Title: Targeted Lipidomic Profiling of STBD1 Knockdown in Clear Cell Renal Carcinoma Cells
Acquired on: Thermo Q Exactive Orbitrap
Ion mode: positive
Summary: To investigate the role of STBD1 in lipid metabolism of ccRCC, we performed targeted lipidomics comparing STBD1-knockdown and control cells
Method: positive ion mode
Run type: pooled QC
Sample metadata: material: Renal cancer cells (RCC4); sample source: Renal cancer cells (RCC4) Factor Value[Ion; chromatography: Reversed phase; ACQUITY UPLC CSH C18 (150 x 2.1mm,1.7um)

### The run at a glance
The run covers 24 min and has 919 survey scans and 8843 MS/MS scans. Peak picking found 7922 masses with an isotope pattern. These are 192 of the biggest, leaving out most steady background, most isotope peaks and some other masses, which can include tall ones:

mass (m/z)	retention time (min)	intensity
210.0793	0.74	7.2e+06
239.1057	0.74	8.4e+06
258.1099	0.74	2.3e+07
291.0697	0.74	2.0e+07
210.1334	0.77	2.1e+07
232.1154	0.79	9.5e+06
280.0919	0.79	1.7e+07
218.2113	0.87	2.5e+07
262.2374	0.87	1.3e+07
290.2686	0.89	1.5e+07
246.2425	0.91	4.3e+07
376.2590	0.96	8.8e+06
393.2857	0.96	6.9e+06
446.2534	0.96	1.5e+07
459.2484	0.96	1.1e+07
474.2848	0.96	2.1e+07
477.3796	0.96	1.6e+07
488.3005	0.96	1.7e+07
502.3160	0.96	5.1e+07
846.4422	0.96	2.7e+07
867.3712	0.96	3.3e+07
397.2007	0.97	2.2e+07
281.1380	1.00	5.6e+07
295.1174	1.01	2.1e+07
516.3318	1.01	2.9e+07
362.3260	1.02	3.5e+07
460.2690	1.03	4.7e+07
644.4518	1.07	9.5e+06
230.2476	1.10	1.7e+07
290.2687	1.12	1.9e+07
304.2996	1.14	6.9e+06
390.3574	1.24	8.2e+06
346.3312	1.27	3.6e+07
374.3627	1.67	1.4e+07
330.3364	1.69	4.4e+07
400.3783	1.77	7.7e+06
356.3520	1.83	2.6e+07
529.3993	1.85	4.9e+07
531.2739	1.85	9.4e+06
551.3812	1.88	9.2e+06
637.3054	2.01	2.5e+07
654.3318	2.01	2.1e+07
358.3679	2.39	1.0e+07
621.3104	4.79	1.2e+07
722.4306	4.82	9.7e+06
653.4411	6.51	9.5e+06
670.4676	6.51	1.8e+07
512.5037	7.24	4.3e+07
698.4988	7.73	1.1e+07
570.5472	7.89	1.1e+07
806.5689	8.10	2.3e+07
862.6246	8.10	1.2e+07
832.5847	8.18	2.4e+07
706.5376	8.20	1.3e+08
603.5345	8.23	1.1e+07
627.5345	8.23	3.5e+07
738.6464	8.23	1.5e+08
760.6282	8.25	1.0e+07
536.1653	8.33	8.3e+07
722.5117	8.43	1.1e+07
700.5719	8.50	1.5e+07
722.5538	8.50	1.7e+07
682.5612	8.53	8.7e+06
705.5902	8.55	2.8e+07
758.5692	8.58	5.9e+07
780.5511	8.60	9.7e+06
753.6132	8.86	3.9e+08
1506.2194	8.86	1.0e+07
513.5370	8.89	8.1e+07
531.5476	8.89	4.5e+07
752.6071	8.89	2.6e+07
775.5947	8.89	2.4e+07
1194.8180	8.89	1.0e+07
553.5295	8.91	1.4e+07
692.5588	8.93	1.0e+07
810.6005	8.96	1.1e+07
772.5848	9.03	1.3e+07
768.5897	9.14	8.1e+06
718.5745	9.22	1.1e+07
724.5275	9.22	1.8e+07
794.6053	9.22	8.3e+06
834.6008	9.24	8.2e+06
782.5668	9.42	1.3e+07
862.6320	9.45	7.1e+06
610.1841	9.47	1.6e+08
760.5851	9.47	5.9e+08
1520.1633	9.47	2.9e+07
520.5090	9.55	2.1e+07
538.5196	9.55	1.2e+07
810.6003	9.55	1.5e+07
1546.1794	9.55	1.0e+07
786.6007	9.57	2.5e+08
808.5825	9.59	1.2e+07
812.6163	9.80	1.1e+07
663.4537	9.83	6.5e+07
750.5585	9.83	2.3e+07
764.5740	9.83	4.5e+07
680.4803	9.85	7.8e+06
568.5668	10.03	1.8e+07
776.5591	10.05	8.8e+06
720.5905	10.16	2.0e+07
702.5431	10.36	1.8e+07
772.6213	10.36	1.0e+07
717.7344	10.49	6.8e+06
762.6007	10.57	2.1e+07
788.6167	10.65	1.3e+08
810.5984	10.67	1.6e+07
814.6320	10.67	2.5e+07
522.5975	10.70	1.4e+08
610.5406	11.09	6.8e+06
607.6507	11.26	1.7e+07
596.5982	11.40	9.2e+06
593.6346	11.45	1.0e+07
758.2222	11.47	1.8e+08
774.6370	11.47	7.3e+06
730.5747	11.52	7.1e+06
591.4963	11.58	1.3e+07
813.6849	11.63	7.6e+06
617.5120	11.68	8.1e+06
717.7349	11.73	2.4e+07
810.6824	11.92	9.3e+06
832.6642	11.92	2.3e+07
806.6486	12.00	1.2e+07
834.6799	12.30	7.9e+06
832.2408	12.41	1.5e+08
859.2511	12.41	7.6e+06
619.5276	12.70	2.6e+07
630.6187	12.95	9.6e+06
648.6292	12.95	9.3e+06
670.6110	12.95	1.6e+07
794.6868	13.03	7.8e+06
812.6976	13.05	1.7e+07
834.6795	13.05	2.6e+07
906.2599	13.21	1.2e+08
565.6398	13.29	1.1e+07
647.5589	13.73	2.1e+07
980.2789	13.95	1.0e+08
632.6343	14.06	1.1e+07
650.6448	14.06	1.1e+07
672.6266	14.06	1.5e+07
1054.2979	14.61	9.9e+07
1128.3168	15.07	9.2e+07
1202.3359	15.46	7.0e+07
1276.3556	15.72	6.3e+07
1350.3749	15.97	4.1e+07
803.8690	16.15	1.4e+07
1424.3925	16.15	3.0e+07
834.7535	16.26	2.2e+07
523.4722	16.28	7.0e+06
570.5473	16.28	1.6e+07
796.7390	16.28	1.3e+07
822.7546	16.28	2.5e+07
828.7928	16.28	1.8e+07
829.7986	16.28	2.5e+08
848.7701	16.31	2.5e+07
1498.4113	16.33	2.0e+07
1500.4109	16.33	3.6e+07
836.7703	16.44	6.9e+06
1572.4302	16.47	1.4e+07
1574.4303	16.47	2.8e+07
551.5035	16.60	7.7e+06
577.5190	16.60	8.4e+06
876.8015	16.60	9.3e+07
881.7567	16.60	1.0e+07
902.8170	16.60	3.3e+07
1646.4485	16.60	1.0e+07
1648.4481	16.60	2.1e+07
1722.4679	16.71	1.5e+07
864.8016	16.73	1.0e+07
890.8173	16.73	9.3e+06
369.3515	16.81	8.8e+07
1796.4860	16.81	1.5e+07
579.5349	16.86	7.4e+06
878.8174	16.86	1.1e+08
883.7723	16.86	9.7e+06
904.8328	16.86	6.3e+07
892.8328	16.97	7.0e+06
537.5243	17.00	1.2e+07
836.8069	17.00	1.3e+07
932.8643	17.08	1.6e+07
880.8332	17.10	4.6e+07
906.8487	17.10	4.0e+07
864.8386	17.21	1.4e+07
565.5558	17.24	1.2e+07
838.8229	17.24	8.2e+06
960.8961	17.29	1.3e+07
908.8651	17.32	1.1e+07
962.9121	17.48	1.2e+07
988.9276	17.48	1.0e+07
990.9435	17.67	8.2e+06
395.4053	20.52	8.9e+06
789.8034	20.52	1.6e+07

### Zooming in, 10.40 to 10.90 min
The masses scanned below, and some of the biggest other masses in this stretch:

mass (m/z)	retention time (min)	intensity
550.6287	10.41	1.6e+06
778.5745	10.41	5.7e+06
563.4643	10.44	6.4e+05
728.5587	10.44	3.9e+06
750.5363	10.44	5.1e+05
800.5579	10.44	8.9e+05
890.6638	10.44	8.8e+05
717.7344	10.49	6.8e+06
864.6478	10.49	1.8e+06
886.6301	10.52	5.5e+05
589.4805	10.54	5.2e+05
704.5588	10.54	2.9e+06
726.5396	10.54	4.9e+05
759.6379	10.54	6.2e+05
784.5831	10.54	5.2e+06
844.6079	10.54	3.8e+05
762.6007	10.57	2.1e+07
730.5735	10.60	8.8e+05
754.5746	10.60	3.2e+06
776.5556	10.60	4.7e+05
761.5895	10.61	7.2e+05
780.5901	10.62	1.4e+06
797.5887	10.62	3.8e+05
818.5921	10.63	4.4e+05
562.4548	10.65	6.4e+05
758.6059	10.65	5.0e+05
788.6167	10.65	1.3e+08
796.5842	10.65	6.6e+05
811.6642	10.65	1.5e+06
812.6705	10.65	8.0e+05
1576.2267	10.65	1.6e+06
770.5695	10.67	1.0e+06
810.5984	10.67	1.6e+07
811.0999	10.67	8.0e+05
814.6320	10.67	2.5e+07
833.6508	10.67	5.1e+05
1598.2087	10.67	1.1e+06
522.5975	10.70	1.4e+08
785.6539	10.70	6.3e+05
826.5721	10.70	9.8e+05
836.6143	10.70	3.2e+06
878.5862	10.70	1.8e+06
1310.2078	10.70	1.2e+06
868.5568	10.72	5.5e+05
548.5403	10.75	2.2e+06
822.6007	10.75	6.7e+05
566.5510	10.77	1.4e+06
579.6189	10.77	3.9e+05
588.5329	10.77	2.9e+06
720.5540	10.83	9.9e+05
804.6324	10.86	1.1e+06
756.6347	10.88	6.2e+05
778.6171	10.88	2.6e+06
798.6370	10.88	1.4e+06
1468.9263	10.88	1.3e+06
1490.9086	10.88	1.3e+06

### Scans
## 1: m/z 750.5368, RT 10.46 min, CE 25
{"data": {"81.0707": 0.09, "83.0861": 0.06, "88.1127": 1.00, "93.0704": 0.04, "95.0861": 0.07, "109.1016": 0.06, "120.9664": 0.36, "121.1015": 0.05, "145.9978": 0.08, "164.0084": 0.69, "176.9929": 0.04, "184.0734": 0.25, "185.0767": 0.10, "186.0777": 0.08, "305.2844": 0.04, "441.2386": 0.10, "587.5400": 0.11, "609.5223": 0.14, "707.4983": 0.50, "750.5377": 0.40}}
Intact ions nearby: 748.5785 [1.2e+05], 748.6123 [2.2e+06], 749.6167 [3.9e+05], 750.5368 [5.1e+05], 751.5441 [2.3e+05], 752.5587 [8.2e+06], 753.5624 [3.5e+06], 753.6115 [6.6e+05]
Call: Low-mass fragments fit 121.1015 C9H13+, 109.1016 C8H13+, 95.0861 C7H11+, 88.1127 C5H14N+, 83.0861 C6H11+, 81.0707 C6H9+.

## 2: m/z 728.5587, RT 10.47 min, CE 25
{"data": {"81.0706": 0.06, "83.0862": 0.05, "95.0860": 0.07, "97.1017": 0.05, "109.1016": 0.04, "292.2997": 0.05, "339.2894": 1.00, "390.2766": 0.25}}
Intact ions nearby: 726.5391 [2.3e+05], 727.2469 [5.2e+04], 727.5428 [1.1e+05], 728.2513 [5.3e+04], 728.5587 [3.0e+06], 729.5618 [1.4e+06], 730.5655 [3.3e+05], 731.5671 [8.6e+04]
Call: Ion formula C41H79NO7P+; adduct and structure open.

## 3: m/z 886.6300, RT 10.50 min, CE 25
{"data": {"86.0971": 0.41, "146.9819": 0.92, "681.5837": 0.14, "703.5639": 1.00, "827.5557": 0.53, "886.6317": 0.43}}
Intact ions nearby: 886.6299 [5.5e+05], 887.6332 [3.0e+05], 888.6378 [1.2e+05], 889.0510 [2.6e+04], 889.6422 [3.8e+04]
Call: Ion C50H90NNaO8P+, likely [M+Na]+ of C50H90NO8P; structure open. Class: Glycerophospholipids.
Peak formulas, by exact mass: 86.0971 C5H12N+; 146.9819 C2H5NaO4P+; 703.5639 C38H81NaO7P+; 886.6317 precursor

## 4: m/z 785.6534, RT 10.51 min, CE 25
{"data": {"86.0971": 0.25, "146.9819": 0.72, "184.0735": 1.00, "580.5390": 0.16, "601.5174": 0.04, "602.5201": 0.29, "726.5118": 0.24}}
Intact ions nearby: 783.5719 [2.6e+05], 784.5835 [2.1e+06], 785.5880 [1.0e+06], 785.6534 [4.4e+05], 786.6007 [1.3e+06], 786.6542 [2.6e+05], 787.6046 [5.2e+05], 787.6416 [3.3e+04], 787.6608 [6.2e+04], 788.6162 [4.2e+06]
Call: Ion formula C45H90N2O6P+; adduct and structure open. Another ion of the same compound would help confirm this. The spectrum may be mixed.

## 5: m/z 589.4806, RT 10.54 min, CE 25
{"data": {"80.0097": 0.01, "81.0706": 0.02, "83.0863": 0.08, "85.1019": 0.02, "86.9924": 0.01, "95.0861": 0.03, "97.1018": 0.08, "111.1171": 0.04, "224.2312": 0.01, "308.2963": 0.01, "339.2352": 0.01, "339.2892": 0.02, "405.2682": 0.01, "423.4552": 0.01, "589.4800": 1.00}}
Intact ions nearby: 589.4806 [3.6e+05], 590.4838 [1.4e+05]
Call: Ion C35H66NaO5+, likely [M+Na]+ of C35H66O5; structure open. A better scan would help confirm this.
Peak formulas, by exact mass: 81.0706 C6H9+; 83.0863 C6H11+; 85.1019 C6H13+; 95.0861 C7H11+; 97.1018 C7H13+; 111.1171 C8H15+; 339.2892 C19H40NaO3+; 589.4800 precursor

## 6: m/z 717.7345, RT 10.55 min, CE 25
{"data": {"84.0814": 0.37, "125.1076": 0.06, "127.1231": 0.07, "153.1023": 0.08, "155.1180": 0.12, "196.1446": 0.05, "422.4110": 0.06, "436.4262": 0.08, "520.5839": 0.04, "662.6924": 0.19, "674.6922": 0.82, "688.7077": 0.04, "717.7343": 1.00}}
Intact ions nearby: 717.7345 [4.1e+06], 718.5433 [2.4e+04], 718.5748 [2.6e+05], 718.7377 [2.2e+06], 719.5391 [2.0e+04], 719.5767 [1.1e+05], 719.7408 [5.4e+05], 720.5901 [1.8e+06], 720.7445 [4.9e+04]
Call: Low-mass fragments fit 127.1231 C7H15N2+, 125.1076 C7H13N2+, 84.0814 C5H10N+.

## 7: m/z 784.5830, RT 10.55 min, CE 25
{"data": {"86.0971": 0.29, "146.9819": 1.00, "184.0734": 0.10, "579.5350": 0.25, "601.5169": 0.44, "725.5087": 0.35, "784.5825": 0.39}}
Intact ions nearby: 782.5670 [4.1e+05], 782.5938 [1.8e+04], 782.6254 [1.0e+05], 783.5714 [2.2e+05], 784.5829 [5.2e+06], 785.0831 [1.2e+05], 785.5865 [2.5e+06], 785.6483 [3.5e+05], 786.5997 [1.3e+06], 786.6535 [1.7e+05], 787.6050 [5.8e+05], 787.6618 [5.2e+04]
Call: Best ion formula, uncertain: C42H84NNaO8P+. Class: Glycerophospholipids.
Peak formulas, by exact mass: 86.0971 C5H12N+; 146.9819 C2H5NaO4P+; 579.5350 C35H72NaO4+; 784.5825 precursor

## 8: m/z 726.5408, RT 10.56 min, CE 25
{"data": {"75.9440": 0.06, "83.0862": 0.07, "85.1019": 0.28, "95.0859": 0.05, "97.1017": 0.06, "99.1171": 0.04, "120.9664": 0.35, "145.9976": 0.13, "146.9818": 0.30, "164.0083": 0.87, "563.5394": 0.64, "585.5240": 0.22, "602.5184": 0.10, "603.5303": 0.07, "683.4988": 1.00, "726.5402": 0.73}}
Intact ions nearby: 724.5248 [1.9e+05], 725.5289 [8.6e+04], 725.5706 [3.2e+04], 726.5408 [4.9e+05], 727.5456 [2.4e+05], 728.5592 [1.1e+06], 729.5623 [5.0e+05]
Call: Ion formula C39H78NNaO7P+; adduct and structure open.
Peak formulas, by exact mass: 83.0862 C6H11+; 85.1019 C6H13+; 95.0859 C7H11+; 97.1017 C7H13+; 99.1171 C7H15+; 145.9976 C2H6NNaO3P+; 146.9818 C2H5NaO4P+; 164.0083 C2H8NNaO4P+; 563.5394 C35H72NaO3+; 585.5240 C37H70NaO3+; 602.5184 C38H68NO4+; 726.5402 precursor

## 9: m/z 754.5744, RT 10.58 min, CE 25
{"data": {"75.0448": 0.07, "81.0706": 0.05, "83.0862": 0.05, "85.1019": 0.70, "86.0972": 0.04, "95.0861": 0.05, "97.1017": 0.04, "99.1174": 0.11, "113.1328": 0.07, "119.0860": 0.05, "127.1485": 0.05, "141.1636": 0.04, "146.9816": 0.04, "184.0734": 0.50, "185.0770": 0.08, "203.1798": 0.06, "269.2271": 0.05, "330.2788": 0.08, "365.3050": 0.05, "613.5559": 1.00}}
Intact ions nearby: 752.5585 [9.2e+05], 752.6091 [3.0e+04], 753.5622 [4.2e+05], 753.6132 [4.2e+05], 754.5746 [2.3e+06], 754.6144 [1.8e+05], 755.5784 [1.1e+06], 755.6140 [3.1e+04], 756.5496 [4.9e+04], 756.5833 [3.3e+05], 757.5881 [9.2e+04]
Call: Ion formula C43H81NO7P+; adduct and structure open.
Peak formulas, by exact mass: 75.0448 C3H7O2+; 81.0706 C6H9+; 83.0862 C6H11+; 85.1019 C6H13+; 86.0972 C5H12N+; 95.0861 C7H11+; 97.1017 C7H13+; 99.1174 C7H15+; 113.1328 C8H17+; 119.0860 C9H11+; 127.1485 C9H19+; 141.1636 C10H21+; 184.0734 C5H15NO4P+; 203.1798 C15H23+; 269.2271 C20H29+

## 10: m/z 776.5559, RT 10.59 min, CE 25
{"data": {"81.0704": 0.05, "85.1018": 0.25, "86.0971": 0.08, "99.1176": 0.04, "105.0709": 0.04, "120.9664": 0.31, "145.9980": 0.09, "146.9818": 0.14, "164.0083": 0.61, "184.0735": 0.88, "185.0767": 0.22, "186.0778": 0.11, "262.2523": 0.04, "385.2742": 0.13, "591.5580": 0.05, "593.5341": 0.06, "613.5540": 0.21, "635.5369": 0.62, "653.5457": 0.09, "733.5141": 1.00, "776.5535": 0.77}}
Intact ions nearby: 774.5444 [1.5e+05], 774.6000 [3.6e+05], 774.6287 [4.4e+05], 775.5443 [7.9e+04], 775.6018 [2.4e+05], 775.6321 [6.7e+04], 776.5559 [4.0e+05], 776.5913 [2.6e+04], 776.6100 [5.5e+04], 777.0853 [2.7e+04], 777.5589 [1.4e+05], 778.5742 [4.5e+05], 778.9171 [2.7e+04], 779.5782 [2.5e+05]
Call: Low-mass fragments fit 86.0971 C5H12N+, 85.1018 C6H13+, 81.0704 C6H9+.

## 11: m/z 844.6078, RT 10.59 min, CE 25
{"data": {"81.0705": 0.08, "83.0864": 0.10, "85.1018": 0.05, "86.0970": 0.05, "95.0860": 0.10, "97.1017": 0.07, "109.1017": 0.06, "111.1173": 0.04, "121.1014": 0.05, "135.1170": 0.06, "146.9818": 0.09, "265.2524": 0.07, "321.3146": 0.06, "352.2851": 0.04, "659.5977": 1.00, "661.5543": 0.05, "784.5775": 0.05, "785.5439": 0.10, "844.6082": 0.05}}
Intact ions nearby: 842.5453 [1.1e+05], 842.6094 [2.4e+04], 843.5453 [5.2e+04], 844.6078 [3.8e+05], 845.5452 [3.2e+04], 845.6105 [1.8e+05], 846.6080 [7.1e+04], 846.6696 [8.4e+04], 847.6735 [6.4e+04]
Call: Best ion formula, uncertain: C46H87NO10P+.

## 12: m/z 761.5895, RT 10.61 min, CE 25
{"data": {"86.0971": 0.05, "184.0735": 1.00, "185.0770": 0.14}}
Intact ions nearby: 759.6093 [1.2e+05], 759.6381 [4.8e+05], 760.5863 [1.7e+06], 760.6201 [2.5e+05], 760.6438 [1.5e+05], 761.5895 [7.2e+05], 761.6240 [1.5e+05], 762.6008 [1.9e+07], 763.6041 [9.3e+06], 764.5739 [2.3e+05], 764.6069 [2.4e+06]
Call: Likely the lipid PC 34:1 (C42H82NO8P, [M+H]+). What was isolated is the M+1 isotope of that ion.

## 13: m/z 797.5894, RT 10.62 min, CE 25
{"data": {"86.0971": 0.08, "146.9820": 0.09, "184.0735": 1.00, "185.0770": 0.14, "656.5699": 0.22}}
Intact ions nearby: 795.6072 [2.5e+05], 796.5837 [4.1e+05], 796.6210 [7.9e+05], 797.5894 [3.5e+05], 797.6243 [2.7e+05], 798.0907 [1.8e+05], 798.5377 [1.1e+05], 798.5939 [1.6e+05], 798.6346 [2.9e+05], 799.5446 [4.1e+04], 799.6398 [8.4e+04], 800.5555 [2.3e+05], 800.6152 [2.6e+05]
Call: Ion formula C45H83NO8P+; adduct and structure open. What was isolated is the M+1 isotope of that ion.

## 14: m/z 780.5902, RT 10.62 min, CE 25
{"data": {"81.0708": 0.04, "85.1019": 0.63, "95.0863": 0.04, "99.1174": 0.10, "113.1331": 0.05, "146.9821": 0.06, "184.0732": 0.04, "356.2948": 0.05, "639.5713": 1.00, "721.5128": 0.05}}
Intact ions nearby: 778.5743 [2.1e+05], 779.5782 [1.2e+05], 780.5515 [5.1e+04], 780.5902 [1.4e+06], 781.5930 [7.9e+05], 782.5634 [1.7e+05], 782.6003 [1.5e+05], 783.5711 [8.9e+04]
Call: Ion formula C45H83NO7P+; adduct and structure open.

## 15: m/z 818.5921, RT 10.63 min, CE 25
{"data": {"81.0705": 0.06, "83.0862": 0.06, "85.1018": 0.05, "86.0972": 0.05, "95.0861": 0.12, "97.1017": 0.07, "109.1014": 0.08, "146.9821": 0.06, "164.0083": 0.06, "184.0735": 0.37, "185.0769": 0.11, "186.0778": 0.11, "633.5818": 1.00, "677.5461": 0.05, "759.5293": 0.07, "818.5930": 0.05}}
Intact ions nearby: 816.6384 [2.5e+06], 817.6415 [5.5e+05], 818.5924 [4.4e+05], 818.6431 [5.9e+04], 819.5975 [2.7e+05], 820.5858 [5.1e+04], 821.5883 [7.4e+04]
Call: Ion formula C44H85NO10P+; adduct and structure open.

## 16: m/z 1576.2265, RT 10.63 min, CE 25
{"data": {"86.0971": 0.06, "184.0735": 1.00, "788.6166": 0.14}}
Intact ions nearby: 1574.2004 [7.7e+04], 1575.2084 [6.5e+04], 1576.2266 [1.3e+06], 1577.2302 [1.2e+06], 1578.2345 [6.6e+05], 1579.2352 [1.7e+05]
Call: Lipid PC 36:1 (C44H86NO8P, [2M+H]+); chains and positions are not fixed. Another ion of the same compound would help confirm this.
Peak formulas, by exact mass: 86.0971 C5H12N+; 184.0735 C5H15NO4P+

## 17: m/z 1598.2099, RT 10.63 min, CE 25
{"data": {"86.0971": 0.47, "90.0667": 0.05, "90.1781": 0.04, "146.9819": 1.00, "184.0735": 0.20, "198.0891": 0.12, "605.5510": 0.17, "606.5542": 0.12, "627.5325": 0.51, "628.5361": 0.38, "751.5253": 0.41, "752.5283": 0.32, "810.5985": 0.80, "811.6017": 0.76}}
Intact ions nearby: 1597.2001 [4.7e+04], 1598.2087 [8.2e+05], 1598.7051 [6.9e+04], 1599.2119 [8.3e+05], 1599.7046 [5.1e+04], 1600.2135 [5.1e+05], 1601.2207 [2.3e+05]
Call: Elutes with scan 16, and together they fit one molecule, C44H86NO8P, as [2M+H]+ there and [2M+Na]+ here. The ion is then C88H172N2NaO16P2+.

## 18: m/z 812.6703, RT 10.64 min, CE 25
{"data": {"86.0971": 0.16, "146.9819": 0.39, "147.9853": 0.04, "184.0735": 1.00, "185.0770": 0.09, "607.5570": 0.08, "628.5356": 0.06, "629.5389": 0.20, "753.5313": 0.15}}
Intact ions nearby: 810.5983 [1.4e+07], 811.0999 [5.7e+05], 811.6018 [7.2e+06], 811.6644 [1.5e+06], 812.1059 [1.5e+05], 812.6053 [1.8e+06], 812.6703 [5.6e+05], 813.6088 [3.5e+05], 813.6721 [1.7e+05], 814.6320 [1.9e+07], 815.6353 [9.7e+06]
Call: Likely the lipid SM 42:3;O2 (C47H91N2O6P, [M+H]+). What was isolated is the M+1 isotope of that ion. The spectrum may be mixed.

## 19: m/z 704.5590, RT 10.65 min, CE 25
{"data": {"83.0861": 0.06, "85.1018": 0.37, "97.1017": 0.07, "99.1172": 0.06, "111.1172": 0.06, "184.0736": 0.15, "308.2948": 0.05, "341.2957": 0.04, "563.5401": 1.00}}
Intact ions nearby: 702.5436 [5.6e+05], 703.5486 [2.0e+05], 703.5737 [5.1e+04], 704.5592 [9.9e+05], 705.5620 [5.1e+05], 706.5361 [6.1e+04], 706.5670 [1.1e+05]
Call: Ion formula C39H79NO7P+; adduct and structure open.

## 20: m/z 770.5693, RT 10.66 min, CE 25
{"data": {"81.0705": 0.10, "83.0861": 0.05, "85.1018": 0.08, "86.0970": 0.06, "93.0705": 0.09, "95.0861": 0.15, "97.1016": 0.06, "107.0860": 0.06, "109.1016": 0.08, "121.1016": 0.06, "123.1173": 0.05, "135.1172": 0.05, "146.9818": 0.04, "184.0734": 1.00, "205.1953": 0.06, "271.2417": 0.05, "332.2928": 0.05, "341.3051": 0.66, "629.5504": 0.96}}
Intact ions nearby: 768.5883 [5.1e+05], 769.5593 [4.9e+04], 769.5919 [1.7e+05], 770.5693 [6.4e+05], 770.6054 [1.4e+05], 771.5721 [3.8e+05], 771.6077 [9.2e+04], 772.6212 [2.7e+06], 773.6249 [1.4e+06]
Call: Ion formula C43H81NO8P+; adduct and structure open.

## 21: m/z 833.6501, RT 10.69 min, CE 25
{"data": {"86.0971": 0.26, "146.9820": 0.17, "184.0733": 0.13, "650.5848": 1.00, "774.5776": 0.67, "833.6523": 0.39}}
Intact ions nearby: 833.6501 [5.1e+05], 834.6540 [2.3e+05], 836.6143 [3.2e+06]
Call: Ion formula C47H91N2NaO6P+; adduct and structure open.

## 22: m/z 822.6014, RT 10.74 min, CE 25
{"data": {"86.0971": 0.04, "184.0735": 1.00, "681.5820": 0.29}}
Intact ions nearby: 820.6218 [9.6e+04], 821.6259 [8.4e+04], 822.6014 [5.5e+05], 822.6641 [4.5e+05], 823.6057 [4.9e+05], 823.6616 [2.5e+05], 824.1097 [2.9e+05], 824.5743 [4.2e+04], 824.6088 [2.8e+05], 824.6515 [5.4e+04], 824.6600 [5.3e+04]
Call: Best ion formula, uncertain: C47H85NO8P+. Class: Glycerophospholipids.
Peak formulas, by exact mass: 86.0971 C5H12N+; 184.0735 C5H15NO4P+

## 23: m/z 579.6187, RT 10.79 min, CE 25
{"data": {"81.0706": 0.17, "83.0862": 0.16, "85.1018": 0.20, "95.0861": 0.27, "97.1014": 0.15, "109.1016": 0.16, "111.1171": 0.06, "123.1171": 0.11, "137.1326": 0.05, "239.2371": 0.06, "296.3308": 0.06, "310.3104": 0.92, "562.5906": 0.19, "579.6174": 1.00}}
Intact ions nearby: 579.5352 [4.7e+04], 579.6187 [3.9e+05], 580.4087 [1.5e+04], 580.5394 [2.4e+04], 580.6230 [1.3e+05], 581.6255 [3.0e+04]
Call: Low-mass fragments fit 137.1326 C10H17+, 123.1171 C9H15+, 111.1171 C8H15+, 109.1016 C8H13+, 97.1014 C7H13+, 95.0861 C7H11+, 85.1018 C6H13+, 83.0862 C6H11+, 81.0706 C6H9+.

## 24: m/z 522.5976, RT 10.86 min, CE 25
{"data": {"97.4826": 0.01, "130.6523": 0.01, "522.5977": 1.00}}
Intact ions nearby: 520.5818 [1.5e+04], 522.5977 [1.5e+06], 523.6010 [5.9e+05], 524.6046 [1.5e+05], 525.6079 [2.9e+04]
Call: Best ion formula, uncertain: C36H76N+. A better scan would help confirm this.

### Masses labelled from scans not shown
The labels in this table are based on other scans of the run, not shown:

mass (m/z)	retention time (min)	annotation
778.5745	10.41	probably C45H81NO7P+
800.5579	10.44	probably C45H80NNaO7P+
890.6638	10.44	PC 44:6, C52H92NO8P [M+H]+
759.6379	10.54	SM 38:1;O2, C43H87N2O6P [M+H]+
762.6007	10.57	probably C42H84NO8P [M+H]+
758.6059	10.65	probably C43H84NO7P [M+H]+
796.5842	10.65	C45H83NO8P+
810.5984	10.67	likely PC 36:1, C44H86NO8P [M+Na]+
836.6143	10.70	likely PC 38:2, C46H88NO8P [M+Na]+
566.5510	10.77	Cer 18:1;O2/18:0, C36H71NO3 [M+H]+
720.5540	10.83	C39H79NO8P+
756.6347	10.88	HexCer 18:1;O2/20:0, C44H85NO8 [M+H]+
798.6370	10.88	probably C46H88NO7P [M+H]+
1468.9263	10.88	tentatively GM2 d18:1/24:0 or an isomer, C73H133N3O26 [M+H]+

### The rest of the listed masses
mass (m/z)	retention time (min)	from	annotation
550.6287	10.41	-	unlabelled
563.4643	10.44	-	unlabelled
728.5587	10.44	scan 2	probably C41H79NO7P+
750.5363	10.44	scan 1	unlabelled
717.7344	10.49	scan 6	unlabelled
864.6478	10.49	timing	probably [M+H]+ of the molecule that gives 886.6301 (C50H90NO8P)
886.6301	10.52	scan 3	probably C50H90NO8P [M+Na]+
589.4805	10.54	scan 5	probably C35H66O5 [M+Na]+
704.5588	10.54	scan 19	probably C39H79NO7P+
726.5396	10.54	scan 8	C39H78NNaO7P+
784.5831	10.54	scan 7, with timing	probably [M+Na]+ of the molecule that gives 762.6007 (C42H84NO8P)
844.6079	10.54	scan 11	tentatively C46H87NO10P+
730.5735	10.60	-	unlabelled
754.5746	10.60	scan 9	C43H81NO7P+
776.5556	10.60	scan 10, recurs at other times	unlabelled (perhaps background, or a peak's tail)
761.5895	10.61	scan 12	perhaps an isotope peak of C42H83NO8P+
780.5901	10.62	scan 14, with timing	probably C45H83NO7P+, though it may just be [M+Na]+ of the molecule that gives 758.6059 (C43H84NO7P)
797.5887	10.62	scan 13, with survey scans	probably an isotope peak of 796.5842
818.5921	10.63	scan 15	probably C44H85NO10P+
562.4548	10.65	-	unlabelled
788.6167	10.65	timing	probably [M+H]+ of the molecule that gives 810.5984 (likely PC 36:1)
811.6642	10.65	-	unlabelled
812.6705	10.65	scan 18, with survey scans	probably an isotope peak of 811.6642
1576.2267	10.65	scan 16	likely PC 36:1, C44H86NO8P [2M+H]+
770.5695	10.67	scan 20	probably C43H81NO8P+
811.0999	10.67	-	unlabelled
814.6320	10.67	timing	probably [M+H]+ of the molecule that gives 836.6143 (likely PC 38:2)
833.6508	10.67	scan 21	probably C47H91N2NaO6P+
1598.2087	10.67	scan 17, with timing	probably [2M+Na]+ of the molecule that gives 810.5984 (likely PC 36:1)
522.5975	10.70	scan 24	tentatively C36H76N+
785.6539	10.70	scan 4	probably C45H90N2O6P+ (the spectrum may be mixed)
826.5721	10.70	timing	probably [M+K]+ of the molecule that gives 810.5984 (likely PC 36:1)
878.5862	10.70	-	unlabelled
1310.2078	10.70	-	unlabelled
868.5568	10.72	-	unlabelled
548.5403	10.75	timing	probably [M+H-H2O]+ of the molecule that gives 566.5510 (Cer 18:1;O2/18:0)
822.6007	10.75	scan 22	tentatively C47H85NO8P+
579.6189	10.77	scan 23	unlabelled
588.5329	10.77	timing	probably [M+Na]+ of the molecule that gives 566.5510 (Cer 18:1;O2/18:0)
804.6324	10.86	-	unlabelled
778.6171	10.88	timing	probably [M+Na]+ of the molecule that gives 756.6347 (HexCer 18:1;O2/20:0)
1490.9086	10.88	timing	probably [M+Na]+ of the molecule that gives 1468.9263 (tentatively GM2 d18:1/24:0 or an isomer)

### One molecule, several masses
- At 10.52 min, 2 masses probably come from one molecule, C50H90NO8P: 886.6301 [M+Na]+ and 864.6478 [M+H]+.
- At 10.57 min, 2 masses probably come from one molecule, C42H84NO8P: 762.6007 [M+H]+ and 784.5831 [M+Na]+.
- At 10.67 min, 4 masses probably come from one molecule, likely PC 36:1 (C44H86NO8P): 810.5984 [M+Na]+, 788.6167 [M+H]+, 826.5721 [M+K]+ and 1598.2087 [2M+Na]+.
- At 10.70 min, 2 masses probably come from one molecule, likely PC 38:2 (C46H88NO8P): 836.6143 [M+Na]+ and 814.6320 [M+H]+.
- At 10.77 min, 3 masses probably come from one molecule, Cer 18:1;O2/18:0 (C36H71NO3): 566.5510 [M+H]+, 588.5329 [M+Na]+ and 548.5403 [M+H-H2O]+.
- At 10.88 min, 2 masses probably come from one molecule, HexCer 18:1;O2/20:0 (C44H85NO8): 756.6347 [M+H]+ and 778.6171 [M+Na]+.
- At 10.88 min, 2 masses probably come from one molecule, tentatively GM2 d18:1/24:0 or an isomer (C73H133N3O26): 1468.9263 [M+H]+ and 1490.9086 [M+Na]+.